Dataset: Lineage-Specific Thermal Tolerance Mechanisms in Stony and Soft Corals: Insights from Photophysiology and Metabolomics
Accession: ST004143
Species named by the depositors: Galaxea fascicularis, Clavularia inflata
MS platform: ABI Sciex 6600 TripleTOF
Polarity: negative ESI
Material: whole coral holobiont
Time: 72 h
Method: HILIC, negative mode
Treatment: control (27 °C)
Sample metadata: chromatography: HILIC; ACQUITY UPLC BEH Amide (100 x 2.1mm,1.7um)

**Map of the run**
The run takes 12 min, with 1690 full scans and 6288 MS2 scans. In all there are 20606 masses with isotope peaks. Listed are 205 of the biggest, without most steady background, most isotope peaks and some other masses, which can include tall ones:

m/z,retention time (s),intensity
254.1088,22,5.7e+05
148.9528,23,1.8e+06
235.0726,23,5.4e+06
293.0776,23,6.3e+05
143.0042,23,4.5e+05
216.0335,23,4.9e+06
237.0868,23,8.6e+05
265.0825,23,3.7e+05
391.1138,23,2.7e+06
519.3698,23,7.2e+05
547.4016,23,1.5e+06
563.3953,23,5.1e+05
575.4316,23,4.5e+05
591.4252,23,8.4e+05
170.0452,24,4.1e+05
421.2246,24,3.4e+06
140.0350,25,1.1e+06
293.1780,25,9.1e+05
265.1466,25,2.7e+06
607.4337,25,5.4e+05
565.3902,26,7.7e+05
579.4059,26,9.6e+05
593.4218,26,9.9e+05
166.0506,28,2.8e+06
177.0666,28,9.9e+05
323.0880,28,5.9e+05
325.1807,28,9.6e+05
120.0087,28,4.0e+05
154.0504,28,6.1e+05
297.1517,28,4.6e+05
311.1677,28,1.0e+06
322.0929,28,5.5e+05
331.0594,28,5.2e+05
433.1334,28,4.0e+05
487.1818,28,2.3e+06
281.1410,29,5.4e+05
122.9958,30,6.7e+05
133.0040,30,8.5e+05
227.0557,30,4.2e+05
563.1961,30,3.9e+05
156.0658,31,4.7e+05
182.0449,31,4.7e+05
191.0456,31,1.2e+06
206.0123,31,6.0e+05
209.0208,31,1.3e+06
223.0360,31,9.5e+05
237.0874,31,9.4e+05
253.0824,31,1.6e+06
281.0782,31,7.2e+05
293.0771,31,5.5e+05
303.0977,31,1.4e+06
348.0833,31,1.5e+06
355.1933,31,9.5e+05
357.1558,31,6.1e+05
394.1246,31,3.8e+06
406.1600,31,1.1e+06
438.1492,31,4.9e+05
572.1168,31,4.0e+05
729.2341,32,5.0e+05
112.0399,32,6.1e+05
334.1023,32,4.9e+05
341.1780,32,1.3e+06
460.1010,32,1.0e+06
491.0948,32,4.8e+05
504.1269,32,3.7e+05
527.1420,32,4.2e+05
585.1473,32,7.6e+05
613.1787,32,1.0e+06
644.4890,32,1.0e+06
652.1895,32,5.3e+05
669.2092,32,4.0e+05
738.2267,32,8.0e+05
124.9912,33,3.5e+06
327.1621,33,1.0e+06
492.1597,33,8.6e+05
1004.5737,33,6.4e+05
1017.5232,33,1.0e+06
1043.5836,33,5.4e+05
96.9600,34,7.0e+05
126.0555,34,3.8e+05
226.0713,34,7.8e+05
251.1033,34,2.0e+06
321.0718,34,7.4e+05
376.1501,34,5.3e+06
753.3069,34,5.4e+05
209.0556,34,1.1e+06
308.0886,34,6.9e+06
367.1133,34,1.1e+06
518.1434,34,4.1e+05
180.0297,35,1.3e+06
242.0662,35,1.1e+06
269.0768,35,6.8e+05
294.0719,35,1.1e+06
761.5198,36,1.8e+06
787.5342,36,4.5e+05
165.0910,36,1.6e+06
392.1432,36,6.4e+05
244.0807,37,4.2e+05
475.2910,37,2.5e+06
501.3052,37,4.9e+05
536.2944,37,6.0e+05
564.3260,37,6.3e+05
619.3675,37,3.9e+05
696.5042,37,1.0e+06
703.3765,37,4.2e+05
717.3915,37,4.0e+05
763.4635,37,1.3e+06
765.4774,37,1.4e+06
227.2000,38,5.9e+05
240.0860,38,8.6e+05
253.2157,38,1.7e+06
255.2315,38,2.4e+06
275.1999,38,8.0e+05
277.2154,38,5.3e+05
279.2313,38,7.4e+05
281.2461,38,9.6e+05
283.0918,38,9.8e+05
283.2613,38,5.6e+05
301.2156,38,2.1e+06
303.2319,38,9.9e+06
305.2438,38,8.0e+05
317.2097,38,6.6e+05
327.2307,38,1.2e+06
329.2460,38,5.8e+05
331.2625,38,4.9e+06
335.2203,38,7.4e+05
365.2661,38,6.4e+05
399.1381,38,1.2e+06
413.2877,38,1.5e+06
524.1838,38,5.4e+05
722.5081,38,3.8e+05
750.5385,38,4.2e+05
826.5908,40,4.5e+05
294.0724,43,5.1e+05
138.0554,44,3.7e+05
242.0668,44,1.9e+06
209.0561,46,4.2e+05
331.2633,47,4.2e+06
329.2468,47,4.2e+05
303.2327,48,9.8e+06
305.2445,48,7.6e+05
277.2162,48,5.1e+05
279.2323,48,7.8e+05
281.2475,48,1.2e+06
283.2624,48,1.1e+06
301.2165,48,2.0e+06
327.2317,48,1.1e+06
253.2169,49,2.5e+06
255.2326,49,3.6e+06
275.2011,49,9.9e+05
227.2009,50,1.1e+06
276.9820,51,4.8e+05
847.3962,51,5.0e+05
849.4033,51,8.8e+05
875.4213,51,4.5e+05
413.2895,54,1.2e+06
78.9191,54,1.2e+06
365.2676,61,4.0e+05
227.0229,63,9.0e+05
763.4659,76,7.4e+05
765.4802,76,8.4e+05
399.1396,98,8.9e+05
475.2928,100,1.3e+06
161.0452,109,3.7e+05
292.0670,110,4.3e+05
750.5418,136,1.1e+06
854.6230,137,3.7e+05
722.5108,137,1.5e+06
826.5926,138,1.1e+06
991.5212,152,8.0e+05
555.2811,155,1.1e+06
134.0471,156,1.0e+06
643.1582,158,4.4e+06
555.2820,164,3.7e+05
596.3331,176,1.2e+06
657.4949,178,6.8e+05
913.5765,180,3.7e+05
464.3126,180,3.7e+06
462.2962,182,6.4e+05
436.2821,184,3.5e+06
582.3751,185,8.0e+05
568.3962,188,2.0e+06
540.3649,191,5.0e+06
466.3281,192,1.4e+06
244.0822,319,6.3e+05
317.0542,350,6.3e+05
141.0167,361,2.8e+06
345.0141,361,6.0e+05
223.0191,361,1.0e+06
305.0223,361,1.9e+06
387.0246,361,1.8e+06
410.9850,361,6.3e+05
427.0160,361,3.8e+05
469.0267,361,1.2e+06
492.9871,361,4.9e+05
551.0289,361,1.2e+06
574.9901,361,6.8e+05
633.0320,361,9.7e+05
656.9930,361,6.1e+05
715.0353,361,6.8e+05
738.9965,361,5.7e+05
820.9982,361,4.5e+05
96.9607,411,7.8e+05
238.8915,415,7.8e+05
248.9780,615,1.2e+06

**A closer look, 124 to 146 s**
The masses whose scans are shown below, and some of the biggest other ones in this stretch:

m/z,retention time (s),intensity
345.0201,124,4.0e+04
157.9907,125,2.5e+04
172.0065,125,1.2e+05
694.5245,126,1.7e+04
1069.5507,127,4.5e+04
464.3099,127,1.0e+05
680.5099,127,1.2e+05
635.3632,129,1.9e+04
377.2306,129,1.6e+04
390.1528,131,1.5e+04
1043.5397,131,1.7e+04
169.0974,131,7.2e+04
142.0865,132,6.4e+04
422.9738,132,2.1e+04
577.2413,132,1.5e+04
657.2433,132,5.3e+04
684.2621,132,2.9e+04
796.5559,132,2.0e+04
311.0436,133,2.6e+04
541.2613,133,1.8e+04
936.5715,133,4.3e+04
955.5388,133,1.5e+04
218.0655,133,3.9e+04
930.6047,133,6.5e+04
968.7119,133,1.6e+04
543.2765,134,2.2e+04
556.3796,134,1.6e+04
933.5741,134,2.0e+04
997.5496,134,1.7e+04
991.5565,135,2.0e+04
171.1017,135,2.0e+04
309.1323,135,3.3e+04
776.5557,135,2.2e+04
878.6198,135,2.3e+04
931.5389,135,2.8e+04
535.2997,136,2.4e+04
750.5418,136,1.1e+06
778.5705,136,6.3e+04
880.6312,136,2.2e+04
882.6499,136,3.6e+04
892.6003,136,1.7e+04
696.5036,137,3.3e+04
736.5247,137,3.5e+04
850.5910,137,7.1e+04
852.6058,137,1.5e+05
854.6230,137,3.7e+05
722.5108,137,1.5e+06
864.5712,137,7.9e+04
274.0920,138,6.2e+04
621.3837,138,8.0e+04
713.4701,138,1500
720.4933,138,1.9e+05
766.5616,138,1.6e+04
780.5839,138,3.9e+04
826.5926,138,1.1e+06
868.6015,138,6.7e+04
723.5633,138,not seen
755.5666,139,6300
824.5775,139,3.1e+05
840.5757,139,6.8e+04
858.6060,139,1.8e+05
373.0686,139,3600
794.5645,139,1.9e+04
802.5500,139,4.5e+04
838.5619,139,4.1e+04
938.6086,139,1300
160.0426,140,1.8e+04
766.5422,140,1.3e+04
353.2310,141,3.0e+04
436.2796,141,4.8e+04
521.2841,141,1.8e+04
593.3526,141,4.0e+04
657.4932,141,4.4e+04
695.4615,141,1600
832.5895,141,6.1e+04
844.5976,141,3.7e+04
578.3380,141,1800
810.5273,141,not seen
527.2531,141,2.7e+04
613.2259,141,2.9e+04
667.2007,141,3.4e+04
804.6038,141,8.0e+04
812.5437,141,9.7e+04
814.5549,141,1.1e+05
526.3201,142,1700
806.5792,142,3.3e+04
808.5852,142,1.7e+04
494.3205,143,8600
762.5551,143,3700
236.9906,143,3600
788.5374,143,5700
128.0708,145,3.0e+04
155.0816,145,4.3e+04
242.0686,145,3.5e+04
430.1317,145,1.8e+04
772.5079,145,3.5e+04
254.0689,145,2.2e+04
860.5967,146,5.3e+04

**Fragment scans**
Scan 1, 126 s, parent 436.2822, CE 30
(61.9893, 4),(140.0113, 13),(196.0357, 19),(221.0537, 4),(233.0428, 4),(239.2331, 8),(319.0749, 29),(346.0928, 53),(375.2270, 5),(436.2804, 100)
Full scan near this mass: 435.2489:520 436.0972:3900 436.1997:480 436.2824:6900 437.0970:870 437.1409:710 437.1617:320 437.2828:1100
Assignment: Tentative composition C21H43NO6P-.

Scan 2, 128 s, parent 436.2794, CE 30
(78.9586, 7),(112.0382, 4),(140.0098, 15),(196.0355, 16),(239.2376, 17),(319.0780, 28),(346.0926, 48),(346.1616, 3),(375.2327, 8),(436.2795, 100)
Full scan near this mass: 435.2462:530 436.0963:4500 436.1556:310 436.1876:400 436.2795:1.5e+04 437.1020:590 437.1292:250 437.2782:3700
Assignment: Tentative composition C21H43NO6P-.

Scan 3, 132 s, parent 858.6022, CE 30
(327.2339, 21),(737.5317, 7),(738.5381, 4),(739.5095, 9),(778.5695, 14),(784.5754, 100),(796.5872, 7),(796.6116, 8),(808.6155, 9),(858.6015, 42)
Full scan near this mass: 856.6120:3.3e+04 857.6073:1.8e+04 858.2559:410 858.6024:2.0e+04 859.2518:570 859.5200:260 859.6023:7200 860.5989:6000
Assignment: Tentative composition C50H85NO8P-. This ion alone may not settle the call.

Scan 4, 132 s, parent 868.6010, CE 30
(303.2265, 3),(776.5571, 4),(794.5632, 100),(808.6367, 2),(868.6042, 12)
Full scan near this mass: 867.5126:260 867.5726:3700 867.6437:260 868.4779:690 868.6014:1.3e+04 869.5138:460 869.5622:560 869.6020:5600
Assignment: Tentative composition C48H87NO10P-. Class: Glycerophospholipids.
Peaks:
- 794.5632 C45H81NO8P- (C3H6O2 lost)
- 868.6042 precursor

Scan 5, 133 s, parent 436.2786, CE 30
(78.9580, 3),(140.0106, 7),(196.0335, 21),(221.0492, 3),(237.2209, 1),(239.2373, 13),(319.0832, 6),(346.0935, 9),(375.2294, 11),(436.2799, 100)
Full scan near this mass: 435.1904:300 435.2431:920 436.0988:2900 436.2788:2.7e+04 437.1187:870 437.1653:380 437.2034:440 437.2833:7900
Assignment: Tentative composition C21H43NO6P-.

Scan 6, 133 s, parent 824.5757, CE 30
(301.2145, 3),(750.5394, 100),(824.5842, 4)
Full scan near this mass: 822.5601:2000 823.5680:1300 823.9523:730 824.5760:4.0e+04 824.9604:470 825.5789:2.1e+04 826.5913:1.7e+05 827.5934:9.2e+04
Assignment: Ion formula C46H83NO9P-; adduct and structure open. Class: Glycerophospholipids.
Peaks:
- 750.5394 C43H77NO7P- (C3H6O2 lost)
- 824.5842 precursor

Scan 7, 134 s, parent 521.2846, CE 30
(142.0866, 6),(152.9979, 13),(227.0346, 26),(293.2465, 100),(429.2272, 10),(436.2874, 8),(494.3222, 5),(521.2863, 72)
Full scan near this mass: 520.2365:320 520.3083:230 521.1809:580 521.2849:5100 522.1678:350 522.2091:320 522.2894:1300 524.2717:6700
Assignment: Ion formula C25H46O9P-; adduct and structure open.
Peaks:
- 293.2465 C19H33O2-
- 429.2272 C18H38O9P- (C7H8 lost)
- 521.2863 precursor

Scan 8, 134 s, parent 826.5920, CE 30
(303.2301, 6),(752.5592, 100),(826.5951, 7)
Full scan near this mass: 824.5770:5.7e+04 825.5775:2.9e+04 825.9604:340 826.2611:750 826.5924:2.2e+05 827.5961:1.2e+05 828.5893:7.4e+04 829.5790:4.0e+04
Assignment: Lipid PC O-36:4 (C44H82NO7P, [M+CH3COO]-); chains and positions are not fixed.
Peaks:
- 303.2301 C20H31O2-
- 826.5951 precursor

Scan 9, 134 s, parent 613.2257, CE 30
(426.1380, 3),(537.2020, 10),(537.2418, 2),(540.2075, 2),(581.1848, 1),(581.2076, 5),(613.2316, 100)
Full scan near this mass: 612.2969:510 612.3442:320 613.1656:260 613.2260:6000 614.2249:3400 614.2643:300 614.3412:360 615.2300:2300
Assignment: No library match. Formula candidates: C27H37N2O14-, score 0.11.

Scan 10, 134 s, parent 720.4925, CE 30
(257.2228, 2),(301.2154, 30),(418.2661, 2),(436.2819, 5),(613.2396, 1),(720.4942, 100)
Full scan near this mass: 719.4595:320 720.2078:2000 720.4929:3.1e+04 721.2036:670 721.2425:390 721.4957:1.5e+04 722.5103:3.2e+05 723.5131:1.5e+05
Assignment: Tentatively the lipid PE O-36:6 (C41H72NO7P, [M-H]-).
Peaks:
- 301.2154 C20H29O2-
- 436.2819 C21H43NO6P-
- 720.4942 precursor

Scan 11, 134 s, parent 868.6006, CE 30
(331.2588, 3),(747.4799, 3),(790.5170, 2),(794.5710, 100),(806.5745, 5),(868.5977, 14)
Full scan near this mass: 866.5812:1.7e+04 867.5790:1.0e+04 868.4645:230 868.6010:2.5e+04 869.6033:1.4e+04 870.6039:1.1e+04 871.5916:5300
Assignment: Tentative composition C48H87NO10P-. Class: Glycerophospholipids.

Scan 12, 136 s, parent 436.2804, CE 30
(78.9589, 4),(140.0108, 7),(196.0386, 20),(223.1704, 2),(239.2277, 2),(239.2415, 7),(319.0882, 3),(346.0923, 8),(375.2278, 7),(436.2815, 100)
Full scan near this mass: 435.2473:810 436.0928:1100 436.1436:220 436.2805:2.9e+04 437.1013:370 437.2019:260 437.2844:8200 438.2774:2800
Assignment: Tentatively the lipid LPE O-16:1 (C21H44NO6P, [M-H]-).
Peaks:
- 78.9589 O3P-
- 140.0108 C2H7NO4P-
- 223.1704 C14H23O2-
- 375.2278 C19H36O5P- (C2H7NO lost)
- 436.2815 precursor

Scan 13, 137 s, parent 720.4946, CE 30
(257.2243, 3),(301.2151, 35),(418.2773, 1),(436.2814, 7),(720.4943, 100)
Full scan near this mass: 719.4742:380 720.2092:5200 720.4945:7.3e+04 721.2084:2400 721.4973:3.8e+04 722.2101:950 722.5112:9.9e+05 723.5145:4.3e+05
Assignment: Tentatively the lipid PE O-36:6 (C41H72NO7P, [M-H]-).
Peaks:
- 257.2243 C19H29-
- 301.2151 C20H29O2-
- 436.2814 C21H43NO6P-
- 720.4943 precursor

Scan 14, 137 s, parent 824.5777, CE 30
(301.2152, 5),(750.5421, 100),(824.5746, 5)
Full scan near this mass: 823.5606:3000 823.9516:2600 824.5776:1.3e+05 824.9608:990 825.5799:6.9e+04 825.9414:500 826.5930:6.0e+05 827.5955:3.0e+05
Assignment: Ion formula C46H83NO9P-; adduct and structure open. Class: Glycerophospholipids.
Peaks:
- 301.2152 C20H29O2-
- 750.5421 C43H77NO7P- (C3H6O2 lost)
- 824.5746 precursor

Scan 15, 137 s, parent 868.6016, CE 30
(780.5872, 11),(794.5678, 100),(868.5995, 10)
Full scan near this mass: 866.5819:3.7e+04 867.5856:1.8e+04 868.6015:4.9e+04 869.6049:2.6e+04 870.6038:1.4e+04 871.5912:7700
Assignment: Tentative composition C48H87NO10P-. Class: Glycerophospholipids.
Peaks:
- 780.5872 C45H83NO7P- (C3H4O3 lost)
- 794.5678 C45H81NO8P- (C3H6O2 lost)
- 868.5995 precursor

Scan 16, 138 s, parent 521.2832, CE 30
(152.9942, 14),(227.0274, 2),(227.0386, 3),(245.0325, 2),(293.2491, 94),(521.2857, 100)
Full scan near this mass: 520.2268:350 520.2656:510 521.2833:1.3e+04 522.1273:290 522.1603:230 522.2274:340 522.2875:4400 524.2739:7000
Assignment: Ion C25H46O9P-, likely [M-H]- of C25H47O9P; structure open. Class: Glycerophospholipids.
Peaks:
- 152.9942 C3H6O5P-
- 293.2491 C19H33O2-
- 521.2857 precursor

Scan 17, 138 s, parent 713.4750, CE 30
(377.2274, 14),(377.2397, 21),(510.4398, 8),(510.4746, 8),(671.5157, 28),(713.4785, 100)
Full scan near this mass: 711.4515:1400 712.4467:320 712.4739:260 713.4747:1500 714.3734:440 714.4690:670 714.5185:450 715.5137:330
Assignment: Tentative composition C39H70O9P-. This ion alone may not settle the call.

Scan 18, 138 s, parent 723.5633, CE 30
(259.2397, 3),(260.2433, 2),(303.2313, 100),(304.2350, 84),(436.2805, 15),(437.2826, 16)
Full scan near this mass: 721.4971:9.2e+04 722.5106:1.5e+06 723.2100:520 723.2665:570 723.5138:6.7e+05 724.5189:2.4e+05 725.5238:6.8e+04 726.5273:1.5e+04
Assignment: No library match. Formula candidates: C38H80N2O8P-, score 0.14.

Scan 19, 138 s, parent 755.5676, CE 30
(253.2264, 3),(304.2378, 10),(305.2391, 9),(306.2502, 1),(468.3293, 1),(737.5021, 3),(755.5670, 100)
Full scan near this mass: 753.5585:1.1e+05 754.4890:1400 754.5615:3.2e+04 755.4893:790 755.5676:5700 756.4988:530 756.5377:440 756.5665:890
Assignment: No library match. Formula candidates: C42H80N2O7P-, score 0.08.

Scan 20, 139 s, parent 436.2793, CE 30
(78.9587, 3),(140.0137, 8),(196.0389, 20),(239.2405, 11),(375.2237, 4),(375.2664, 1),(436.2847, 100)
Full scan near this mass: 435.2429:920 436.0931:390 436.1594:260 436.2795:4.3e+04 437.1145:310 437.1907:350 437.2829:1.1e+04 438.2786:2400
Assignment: Tentatively the lipid LPE O-16:1 (C21H44NO6P, [M-H]-).
Peaks:
- 78.9587 O3P-
- 239.2405 C16H31O-
- 436.2847 precursor

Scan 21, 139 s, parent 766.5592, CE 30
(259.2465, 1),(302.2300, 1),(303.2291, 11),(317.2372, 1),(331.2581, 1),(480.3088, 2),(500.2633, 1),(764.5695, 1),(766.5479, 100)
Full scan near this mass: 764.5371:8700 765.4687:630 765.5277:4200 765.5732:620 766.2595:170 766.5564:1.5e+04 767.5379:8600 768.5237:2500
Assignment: Tentatively the lipid PE O-36:1 (C41H82NO7P, [M+Cl]-). This ion alone may not settle the call.
Peaks:
- 302.2300 C16H32NO4-
- 303.2291 C20H31O2-
- 766.5479 precursor

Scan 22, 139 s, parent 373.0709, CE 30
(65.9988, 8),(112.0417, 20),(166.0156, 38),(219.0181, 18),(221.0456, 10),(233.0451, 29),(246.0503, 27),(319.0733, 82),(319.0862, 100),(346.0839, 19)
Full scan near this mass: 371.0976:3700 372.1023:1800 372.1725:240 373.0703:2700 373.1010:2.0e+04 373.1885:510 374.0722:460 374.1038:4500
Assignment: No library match. No confident formula. Low-mass fragments fit 112.0417 C5H6NO2-. The spectrum may be mixed.

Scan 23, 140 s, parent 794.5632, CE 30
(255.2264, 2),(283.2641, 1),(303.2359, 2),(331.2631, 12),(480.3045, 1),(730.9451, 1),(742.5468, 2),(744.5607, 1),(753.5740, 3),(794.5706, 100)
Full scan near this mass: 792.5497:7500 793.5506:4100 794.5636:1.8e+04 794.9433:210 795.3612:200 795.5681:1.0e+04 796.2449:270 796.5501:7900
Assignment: Elutes with scan 4, whose fragments include this mass, so it may be a piece broken off in the ion source. Without that clue: Ion C45H81NO8P-, likely [M-H]- of C45H82NO8P; structure open. Class: Glycerophospholipids.
Peaks:
- 283.2641 C18H35O2-
- 303.2359 C20H31O2-
- 331.2631 C22H35O2-
- 480.3045 C23H47NO7P-
- 794.5706 precursor

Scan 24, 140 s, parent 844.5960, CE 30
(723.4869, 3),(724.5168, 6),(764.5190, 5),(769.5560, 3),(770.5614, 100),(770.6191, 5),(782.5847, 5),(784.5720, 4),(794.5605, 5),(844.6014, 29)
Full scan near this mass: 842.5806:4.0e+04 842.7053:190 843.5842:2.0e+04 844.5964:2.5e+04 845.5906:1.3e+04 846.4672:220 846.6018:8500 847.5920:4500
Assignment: Ion C46H87NO10P-, likely [M+CH3COO]- of C44H84NO8P; structure open. Class: Glycerophospholipids. A better scan would help confirm this.
Peaks:
- 724.5168 C37H75NO10P-
- 764.5190 C43H75NO8P-
- 770.5614 C43H81NO8P- (C3H6O2 lost)
- 794.5605 C45H81NO8P-
- 844.6014 precursor

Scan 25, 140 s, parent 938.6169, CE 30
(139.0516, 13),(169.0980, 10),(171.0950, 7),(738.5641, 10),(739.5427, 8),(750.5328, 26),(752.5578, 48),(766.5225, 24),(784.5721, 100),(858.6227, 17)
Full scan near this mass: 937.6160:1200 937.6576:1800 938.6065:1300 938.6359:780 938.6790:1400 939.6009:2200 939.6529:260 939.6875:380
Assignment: Tentative composition C51H89NO12P-. This ion alone may not settle the call.
Peaks:
- 139.0516 C4H12O3P-
- 169.0980 C6H18O3P-
- 766.5225 C39H77NO11P-

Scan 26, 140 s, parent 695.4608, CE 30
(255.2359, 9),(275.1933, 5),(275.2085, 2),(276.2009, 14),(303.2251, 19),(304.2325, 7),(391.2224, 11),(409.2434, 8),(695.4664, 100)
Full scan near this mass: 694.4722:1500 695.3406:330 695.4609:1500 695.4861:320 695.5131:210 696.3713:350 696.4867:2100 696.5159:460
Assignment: Tentative composition C39H68O8P-. Class: Glycerophospholipids.
Peaks:
- 391.2224 C19H36O6P-
- 695.4664 precursor

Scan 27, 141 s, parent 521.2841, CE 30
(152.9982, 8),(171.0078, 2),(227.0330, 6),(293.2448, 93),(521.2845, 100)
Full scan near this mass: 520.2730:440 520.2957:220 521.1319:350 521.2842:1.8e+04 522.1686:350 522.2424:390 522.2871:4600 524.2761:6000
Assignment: Ion C25H46O9P-, likely [M-H]- of C25H47O9P; structure open. Class: Glycerophospholipids.
Peaks:
- 293.2448 C19H33O2-
- 521.2845 precursor

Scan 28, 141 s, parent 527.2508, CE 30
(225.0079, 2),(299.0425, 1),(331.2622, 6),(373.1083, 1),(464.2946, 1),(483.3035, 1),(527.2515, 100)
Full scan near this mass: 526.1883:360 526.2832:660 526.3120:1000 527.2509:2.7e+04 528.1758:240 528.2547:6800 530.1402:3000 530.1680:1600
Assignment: Likely the lipid SQMG 14:0 (C23H44O11S, [M-H]-).
Peaks:
- 225.0079 C6H9O7S-
- 299.0425 C9H15O9S-
- 331.2622 C22H35O2-
- 527.2515 precursor

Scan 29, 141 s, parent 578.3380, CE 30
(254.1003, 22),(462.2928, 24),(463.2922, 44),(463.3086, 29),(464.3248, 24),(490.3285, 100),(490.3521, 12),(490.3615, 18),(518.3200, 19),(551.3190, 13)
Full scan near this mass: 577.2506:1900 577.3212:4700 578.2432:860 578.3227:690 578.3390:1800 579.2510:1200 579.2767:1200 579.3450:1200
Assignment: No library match. Formula candidates: C28H53NO9P-, score 0.12. The spectrum may be mixed.

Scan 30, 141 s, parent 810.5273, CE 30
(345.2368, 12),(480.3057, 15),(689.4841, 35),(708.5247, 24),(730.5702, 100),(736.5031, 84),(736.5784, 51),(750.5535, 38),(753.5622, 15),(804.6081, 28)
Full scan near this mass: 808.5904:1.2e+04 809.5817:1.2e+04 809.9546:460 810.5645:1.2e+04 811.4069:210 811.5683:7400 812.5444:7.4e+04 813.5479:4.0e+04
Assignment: Tentative composition C42H78NNaO10P-. This ion alone may not settle the call.

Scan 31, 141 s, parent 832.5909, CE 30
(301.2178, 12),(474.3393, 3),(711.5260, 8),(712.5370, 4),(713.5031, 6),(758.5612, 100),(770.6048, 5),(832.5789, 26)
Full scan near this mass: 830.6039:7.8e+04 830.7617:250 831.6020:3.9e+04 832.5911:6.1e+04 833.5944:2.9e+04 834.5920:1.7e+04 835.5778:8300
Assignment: Tentative composition C48H83NO8P-. This ion alone may not settle the call.

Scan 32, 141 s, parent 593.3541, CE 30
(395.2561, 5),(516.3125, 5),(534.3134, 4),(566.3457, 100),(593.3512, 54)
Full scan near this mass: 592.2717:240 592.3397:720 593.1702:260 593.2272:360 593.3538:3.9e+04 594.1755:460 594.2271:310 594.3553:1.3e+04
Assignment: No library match. Formula candidates: C30H49N4O8-, score 0.11. Mass differences fit HCN to 566.3457.

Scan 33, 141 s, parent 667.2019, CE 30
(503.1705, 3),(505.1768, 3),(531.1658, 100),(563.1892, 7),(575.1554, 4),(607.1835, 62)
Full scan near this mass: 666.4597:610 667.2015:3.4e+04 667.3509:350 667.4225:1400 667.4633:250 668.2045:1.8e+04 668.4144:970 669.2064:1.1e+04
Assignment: Tentative composition C34H35O14-.
Peaks:
- 563.1892 C31H31O10-
- 575.1554 C31H27O11- (C3H8O3 lost)
- 607.1835 C32H31O12- (C2H4O2 lost)

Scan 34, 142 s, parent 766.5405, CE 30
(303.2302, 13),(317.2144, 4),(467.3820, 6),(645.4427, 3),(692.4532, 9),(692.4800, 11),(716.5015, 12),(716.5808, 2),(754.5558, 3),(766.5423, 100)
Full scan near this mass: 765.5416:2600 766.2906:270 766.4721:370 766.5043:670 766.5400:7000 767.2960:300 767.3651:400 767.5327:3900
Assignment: Tentative composition C43H77NO8P-.
Peaks:
- 303.2302 C20H31O2-
- 766.5423 precursor

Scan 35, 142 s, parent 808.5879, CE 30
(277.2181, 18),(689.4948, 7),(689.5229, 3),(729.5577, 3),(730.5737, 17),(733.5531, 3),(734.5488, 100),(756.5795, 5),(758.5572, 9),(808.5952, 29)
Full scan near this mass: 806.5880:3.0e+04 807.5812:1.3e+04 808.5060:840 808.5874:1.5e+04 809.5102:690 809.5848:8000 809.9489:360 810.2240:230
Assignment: Tentative composition C46H83NO8P-. This ion alone may not settle the call.
Peaks:
- 277.2181 C18H29O2-

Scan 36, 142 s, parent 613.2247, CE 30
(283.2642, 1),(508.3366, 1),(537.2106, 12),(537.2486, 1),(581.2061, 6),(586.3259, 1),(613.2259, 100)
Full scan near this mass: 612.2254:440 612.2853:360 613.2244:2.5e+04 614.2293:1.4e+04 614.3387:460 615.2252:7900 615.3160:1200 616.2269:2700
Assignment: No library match. Formula candidates: C32H37O12-, score 0.17.

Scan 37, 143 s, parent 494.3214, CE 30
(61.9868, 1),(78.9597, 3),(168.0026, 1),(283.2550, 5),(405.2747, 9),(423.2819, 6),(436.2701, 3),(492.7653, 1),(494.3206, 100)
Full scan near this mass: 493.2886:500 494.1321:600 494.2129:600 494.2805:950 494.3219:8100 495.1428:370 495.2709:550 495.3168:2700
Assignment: Tentative composition C24H49NO7P-. This ion alone may not settle the call.
Peaks:
- 78.9597 O3P-
- 405.2747 C21H42O5P- (C3H7NO2 lost)
- 494.3206 precursor

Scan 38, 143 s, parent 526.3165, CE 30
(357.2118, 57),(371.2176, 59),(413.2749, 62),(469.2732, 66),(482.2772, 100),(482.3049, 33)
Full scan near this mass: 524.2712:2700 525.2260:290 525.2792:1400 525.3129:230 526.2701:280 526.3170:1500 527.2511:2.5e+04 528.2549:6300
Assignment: Tentative composition C24H49NO9P-. This ion alone may not settle the call.

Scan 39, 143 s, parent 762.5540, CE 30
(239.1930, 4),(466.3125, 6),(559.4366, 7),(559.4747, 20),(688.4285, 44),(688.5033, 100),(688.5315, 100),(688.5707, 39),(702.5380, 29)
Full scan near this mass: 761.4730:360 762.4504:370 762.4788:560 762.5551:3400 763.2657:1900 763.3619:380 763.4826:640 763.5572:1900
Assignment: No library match. No confident formula. Mass differences fit C2H4O2 to 702.5380, C8H13NO5 to 559.4747.

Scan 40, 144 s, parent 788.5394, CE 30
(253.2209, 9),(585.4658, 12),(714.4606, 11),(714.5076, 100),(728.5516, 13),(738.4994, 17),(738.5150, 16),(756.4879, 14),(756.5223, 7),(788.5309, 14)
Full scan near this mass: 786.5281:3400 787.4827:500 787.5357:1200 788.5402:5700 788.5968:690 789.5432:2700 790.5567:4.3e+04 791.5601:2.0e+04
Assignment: Tentative composition C42H79NO10P-. Class: Glycerophospholipids.
Peaks:
- 585.4658 C34H66O5P-
- 738.4994 C41H73NO8P-
- 756.5223 C41H75NO9P- (CH4O lost)

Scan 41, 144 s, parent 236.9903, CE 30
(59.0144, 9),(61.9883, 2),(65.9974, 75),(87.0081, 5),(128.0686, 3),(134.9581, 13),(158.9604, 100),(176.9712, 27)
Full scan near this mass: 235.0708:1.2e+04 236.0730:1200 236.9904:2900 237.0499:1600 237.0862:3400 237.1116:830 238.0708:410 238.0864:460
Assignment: Reads as inorganic or metal-containing ion. A better scan would help confirm this. The spectrum may be mixed.

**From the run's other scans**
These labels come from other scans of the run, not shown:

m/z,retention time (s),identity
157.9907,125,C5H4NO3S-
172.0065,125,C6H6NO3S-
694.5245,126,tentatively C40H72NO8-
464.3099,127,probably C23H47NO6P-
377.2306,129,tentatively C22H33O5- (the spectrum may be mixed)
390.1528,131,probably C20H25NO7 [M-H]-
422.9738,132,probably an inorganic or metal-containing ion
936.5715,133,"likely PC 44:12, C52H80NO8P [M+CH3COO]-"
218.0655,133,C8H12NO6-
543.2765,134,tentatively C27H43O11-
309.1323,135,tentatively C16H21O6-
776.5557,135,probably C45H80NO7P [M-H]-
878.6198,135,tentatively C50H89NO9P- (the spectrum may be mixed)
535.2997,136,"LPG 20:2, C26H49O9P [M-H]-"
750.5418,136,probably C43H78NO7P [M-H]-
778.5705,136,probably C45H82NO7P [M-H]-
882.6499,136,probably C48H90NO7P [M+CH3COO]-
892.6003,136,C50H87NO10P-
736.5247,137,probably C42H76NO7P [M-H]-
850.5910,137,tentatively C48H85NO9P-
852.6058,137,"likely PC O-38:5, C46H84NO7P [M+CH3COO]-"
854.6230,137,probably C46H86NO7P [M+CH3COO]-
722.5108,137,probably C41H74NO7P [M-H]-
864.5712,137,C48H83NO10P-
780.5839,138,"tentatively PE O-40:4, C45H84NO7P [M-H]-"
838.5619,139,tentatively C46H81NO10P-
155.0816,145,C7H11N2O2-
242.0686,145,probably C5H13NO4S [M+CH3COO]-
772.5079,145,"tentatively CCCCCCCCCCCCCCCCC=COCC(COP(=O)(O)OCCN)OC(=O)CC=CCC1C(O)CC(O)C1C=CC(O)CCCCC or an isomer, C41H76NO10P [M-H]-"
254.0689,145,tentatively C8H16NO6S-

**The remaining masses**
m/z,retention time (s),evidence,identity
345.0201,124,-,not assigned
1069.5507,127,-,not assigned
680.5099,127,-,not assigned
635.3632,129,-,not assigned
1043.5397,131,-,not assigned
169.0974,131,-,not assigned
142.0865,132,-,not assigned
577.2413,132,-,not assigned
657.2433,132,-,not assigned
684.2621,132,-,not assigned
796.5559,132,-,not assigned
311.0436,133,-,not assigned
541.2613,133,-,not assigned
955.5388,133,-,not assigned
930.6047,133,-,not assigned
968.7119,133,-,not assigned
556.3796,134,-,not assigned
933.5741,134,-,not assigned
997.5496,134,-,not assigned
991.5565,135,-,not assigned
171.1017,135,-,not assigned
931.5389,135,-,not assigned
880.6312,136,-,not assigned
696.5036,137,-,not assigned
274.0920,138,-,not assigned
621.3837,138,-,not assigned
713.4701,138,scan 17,tentatively C39H70O9P-
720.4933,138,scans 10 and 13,"tentatively PE O-36:6, C41H72NO7P [M-H]-"
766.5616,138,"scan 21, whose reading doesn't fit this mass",not assigned
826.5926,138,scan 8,"PC O-36:4, C44H82NO7P [M+CH3COO]-"
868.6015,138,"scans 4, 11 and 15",tentatively C48H87NO10P-
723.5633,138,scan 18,not assigned
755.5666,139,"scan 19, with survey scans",probably an isotope peak of 753.5574
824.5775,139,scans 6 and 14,C46H83NO9P-
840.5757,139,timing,probably [M+HCOO]- of the molecule that gives 794.5645 (C45H82NO8P)
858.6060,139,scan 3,tentatively C50H85NO8P-
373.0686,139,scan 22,not assigned
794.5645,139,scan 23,probably C45H82NO8P [M-H]-
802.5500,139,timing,probably [M+Cl]- of the molecule that gives 826.5926 (PC O-36:4)
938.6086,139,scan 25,tentatively C51H89NO12P-
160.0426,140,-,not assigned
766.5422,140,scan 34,tentatively C43H77NO8P-
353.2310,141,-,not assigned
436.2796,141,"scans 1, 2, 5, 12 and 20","tentatively LPE O-16:1, C21H44NO6P [M-H]-"
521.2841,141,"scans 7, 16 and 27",probably C25H47O9P [M-H]-
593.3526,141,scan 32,not assigned
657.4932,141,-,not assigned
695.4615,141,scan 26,tentatively C39H68O8P-
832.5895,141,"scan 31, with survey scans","probably an isotope peak of 830.5836, and not the ion that its scan alone suggests"
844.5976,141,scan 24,probably C44H84NO8P [M+CH3COO]-
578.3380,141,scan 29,not assigned
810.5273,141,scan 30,"tentatively C42H78NNaO10P- (not in the survey scan, so doubtful)"
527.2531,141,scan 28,"likely SQMG 14:0, C23H44O11S [M-H]-"
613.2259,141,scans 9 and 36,not assigned
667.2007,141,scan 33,tentatively C34H35O14-
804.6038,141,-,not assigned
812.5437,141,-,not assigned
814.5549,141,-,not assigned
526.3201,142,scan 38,tentatively C24H49NO9P-
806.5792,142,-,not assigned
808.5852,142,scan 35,tentatively C46H83NO8P-
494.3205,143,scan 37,tentatively C24H49NO7P-
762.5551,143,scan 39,not assigned
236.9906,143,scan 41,probably an inorganic or metal-containing ion
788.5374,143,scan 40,tentatively C42H79NO10P-
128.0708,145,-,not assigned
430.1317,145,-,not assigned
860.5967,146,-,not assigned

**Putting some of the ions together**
- At 138 s, 2 masses probably come from one molecule, PC O-36:4 (C44H82NO7P): 826.5926 [M+CH3COO]- and 802.5500 [M+Cl]-.
- At 139 s, 2 masses probably come from one molecule, C45H82NO8P: 794.5645 [M-H]- and 840.5757 [M+HCOO]-.